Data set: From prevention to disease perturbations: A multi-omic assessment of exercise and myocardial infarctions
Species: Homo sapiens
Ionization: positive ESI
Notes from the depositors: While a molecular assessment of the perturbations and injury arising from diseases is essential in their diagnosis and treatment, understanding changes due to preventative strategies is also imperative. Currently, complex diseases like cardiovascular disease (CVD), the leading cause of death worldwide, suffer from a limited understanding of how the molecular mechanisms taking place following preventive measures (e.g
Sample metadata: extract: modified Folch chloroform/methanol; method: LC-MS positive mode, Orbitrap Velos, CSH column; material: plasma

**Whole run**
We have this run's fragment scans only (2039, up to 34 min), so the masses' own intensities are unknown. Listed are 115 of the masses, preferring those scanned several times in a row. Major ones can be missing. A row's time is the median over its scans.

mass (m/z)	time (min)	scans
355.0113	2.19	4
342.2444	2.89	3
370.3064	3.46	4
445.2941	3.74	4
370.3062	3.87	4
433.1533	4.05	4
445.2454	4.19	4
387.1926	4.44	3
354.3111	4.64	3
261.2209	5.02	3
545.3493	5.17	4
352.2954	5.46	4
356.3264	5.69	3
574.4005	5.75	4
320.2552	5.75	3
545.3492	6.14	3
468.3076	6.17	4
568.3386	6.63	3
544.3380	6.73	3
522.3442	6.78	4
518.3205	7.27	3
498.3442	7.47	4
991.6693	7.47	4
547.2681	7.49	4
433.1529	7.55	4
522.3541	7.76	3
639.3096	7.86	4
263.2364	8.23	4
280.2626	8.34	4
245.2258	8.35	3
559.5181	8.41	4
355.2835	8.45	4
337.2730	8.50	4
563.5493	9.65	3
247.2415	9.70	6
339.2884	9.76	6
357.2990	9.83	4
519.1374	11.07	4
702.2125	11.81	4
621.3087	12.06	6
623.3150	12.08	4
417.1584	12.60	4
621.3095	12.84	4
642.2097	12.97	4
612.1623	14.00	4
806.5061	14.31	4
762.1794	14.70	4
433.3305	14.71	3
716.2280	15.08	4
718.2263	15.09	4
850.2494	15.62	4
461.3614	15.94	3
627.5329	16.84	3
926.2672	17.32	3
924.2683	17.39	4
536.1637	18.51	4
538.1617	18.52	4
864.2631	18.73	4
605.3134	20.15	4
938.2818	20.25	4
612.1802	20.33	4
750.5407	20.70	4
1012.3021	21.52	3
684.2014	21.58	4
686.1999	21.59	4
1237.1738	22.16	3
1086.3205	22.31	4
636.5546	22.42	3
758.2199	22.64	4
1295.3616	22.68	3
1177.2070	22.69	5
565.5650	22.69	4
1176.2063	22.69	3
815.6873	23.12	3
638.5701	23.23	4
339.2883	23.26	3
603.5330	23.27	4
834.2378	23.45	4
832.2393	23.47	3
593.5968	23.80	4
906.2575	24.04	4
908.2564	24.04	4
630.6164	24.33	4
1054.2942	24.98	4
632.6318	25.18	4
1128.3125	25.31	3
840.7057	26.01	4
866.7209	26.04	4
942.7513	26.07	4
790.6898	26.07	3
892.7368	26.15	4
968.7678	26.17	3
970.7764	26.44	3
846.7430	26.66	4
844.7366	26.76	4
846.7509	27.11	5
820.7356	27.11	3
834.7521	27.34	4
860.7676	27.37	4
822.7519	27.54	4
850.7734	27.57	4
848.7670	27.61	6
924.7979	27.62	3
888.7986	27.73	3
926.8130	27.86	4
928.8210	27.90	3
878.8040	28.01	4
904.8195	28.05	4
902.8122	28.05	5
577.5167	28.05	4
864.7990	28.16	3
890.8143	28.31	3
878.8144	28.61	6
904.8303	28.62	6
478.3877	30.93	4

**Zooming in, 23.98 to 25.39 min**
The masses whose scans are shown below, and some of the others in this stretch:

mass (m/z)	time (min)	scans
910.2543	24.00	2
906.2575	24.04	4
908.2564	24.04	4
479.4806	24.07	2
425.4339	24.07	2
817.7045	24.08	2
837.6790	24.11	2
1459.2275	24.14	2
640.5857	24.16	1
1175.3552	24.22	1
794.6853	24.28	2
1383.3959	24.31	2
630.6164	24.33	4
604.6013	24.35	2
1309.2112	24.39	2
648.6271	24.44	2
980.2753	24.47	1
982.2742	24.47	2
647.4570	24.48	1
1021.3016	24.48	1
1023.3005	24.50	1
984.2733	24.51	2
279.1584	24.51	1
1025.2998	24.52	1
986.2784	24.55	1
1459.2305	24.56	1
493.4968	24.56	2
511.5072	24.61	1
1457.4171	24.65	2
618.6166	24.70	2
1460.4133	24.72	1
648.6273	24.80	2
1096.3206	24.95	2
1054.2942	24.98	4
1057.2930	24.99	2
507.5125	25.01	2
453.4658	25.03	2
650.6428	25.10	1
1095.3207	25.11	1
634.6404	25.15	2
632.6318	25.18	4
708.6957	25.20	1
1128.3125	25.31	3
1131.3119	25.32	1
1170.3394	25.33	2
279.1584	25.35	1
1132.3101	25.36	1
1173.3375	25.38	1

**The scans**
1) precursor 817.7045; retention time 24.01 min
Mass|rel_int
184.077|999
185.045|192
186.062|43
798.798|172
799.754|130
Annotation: Tentative composition C47H96N2O6P+. What was isolated is the M+2 isotope of that ion. Estimated probability 0.68.

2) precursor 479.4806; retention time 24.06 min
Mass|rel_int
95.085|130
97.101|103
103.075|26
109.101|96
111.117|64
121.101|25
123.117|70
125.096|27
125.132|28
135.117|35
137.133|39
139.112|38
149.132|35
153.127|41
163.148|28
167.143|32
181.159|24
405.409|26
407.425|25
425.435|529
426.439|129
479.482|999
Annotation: Tentative composition C32H63O2+. Estimated probability 0.58.
Peak formulas, by exact mass:
m/z 479.482 precursor
m/z 425.435 C28H57O2+
m/z 407.425 C28H55O+
m/z 405.409 C28H53O+
m/z 181.159 C12H21O+
m/z 167.143 C11H19O+
m/z 163.148 C12H19+
m/z 153.127 C10H17O+
m/z 149.132 C11H17+
m/z 139.112 C9H15O+
m/z 137.133 C10H17+
m/z 135.117 C10H15+
m/z 125.132 C9H17+
m/z 125.096 C8H13O+
m/z 123.117 C9H15+
m/z 121.101 C9H13+
m/z 111.117 C8H15+
m/z 109.101 C8H13+
m/z 103.075 C5H11O2+
m/z 97.101 C7H13+
m/z 95.085 C7H11+

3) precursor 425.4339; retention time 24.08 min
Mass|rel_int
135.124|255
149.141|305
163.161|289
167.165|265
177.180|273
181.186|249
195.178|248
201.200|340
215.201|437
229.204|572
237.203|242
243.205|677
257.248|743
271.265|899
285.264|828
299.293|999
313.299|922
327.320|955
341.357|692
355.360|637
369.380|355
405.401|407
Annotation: Tentative composition C28H57O2+. Some main peaks are unassigned, so the spectrum may be mixed.

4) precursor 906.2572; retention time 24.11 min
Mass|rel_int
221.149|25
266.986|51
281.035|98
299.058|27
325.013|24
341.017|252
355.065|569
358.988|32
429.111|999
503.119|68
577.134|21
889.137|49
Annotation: Likely siloxane background ion. This scan alone may not settle the call. Estimated probability 0.93.

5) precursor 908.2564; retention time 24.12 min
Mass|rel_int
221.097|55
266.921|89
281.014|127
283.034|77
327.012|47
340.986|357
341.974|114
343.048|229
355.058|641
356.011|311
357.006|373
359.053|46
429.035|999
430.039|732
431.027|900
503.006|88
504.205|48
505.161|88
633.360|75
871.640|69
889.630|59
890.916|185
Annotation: Likely siloxane background ion. This scan alone may not settle the call. Estimated probability 0.93.

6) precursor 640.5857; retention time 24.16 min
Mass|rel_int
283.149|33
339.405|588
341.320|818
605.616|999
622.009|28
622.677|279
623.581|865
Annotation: Tentative composition C39H78NO5+.

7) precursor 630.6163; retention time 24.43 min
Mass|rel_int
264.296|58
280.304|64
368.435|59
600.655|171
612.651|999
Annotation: Tentative composition C42H80NO2+. This scan alone may not settle the call. Some main peaks are unassigned, so the spectrum may be mixed.

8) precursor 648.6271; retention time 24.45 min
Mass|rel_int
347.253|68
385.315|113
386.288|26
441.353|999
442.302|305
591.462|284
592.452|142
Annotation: Composition C42H82NO3+; not identified further. This scan alone may not settle the call.

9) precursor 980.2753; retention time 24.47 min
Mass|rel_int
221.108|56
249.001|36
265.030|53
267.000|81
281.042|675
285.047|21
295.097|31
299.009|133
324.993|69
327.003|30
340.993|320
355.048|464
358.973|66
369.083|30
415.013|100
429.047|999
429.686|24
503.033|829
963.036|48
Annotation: Likely siloxane background ion. This scan alone may not settle the call. Estimated probability 0.93.

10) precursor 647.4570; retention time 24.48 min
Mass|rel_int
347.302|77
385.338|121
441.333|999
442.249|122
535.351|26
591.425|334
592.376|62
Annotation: Composition C42H64O3P+; not identified further. This scan alone may not settle the call.

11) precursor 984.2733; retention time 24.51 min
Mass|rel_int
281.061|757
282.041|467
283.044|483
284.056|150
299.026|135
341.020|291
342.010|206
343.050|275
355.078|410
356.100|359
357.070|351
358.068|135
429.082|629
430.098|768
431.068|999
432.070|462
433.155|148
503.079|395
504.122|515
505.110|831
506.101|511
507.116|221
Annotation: Likely siloxane background ion. This scan alone may not settle the call. Estimated probability 0.93.

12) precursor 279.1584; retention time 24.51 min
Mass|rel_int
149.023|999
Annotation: C16H23O4+; most likely C16H22O4 as [M+H]+. No structure assigned. This scan alone may not settle the call. Estimated probability 0.81.
Ranked candidates for C16H22O4 [M+H]+:
25% Dibutyl phthalate, CCCCOC(=O)c1ccccc1C(=O)OCCCC
7% Diisobutyl phthalate, CC(C)COC(=O)c1ccccc1C(=O)OCC(C)C
5% Octyl hydrogen phthalate, CCCCCCCCOC(=O)c1ccccc1C(=O)O
63% none of these
Peak formulas, by exact mass:
m/z 149.023 C8H5O3+

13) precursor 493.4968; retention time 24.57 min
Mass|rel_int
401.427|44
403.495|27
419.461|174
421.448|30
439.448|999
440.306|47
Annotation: Tentative composition C33H65O2+. This scan alone may not settle the call.

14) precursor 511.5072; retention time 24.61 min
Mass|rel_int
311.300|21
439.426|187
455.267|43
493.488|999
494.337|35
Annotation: Tentative composition C33H67O3+. This scan alone may not settle the call. Some main peaks are unassigned, so the spectrum may be mixed.

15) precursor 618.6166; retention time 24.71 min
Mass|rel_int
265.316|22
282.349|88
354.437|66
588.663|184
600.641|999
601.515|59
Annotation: Likely inorganic or metal-containing ion. Estimated probability 0.80.

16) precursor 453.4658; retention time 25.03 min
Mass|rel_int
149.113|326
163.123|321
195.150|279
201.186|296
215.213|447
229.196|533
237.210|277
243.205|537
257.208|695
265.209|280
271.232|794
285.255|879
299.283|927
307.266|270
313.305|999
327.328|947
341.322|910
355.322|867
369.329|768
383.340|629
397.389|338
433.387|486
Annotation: Tentative composition C30H61O2+. Some main peaks are unassigned, so the spectrum may be mixed.

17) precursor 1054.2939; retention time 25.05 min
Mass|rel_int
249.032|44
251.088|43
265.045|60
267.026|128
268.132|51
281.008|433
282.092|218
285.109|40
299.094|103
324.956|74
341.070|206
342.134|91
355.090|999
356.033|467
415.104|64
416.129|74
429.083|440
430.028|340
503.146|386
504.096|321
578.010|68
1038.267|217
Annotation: Likely siloxane background ion. This scan alone may not settle the call. Estimated probability 0.93.

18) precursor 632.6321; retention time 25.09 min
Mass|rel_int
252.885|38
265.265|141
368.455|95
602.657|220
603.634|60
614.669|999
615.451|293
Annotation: Composition C42H82NO2+; not identified further. This scan alone may not settle the call. Some main peaks are unassigned, so the spectrum may be mixed.

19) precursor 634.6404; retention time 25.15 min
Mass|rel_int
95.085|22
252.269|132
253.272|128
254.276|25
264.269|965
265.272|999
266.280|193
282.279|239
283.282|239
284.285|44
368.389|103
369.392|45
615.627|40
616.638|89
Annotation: Tentative composition C42H82NO2+. What was isolated is the M+2 isotope of that ion.

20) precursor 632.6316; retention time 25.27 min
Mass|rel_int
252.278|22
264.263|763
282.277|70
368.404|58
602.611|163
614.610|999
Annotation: Tentative composition C42H82NO2+. This scan alone may not settle the call. Some main peaks are unassigned, so the spectrum may be mixed.

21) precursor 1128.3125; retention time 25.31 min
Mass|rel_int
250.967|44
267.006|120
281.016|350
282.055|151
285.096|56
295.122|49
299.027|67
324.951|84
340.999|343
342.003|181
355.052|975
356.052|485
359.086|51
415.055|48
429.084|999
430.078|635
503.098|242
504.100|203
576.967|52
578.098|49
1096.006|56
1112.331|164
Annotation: Likely siloxane background ion. This scan alone may not settle the call. Estimated probability 0.93.

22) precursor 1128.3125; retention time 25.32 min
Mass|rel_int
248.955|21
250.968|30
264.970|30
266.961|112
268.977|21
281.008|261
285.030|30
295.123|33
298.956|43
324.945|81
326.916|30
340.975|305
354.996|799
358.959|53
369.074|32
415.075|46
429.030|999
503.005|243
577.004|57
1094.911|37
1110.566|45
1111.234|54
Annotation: Likely siloxane background ion. This scan alone may not settle the call. Estimated probability 0.93.

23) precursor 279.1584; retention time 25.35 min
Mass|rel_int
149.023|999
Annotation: C16H23O4+; most likely C16H22O4 as [M+H]+. No structure assigned. Estimated probability 0.81. Class: Benzene and substituted derivatives. This scan alone may not settle the call.
Ranked candidates for C16H22O4 [M+H]+:
25% Dibutyl phthalate, CCCCOC(=O)c1ccccc1C(=O)OCCCC
7% Diisobutyl phthalate, CC(C)COC(=O)c1ccccc1C(=O)OCC(C)C
5% Octyl hydrogen phthalate, CCCCCCCCOC(=O)c1ccccc1C(=O)O
63% none of these
Peak formulas, by exact mass:
m/z 149.023 C8H5O3+

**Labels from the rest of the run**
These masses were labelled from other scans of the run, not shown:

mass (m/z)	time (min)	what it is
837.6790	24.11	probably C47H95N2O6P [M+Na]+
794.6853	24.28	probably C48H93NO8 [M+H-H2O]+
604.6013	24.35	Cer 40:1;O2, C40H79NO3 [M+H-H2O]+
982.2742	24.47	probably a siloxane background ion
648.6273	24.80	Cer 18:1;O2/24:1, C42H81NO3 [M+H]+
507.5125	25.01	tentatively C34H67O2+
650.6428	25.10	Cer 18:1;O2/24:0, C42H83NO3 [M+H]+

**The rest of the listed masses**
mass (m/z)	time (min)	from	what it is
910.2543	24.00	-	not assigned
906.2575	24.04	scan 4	probably a siloxane background ion
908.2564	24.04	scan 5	probably a siloxane background ion
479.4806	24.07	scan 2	tentatively C32H63O2+
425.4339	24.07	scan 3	tentatively C28H57O2+ (the spectrum may be mixed)
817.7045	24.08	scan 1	perhaps an isotope peak of C47H96N2O6P+
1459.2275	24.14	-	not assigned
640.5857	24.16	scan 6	tentatively C39H78NO5+
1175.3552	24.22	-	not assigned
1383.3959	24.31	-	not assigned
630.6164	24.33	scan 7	tentatively C42H80NO2+ (the spectrum may be mixed)
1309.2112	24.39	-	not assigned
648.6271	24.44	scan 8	probably C42H82NO3+
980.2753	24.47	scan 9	probably a siloxane background ion
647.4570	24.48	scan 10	probably C42H64O3P+
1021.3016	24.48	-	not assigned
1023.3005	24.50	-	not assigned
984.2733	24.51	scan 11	probably a siloxane background ion
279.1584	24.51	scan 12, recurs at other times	probably C16H22O4 [M+H]+ (perhaps background, or a peak's tail)
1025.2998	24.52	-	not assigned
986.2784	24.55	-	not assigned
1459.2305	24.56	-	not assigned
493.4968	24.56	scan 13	tentatively C33H65O2+
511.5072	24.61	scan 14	tentatively C33H67O3+ (the spectrum may be mixed)
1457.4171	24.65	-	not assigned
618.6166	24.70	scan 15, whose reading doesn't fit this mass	not assigned
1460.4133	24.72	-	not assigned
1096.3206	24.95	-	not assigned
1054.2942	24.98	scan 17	probably a siloxane background ion
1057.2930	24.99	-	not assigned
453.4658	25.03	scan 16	tentatively C30H61O2+ (the spectrum may be mixed)
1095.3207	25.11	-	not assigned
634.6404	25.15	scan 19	perhaps an isotope peak of C42H82NO2+
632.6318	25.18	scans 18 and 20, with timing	probably [M+H-H2O]+ of the molecule that gives 650.6428 (Cer 18:1;O2/24:0)
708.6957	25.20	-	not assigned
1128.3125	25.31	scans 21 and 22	probably a siloxane background ion
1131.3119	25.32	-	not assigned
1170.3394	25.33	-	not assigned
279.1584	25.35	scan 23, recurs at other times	probably C16H22O4 [M+H]+ (perhaps background, or a peak's tail)
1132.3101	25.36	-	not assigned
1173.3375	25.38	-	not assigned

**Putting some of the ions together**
- At 25.10 min, 2 masses probably come from one molecule, Cer 18:1;O2/24:0 (C42H83NO3): 650.6428 [M+H]+ and 632.6318 [M+H-H2O]+.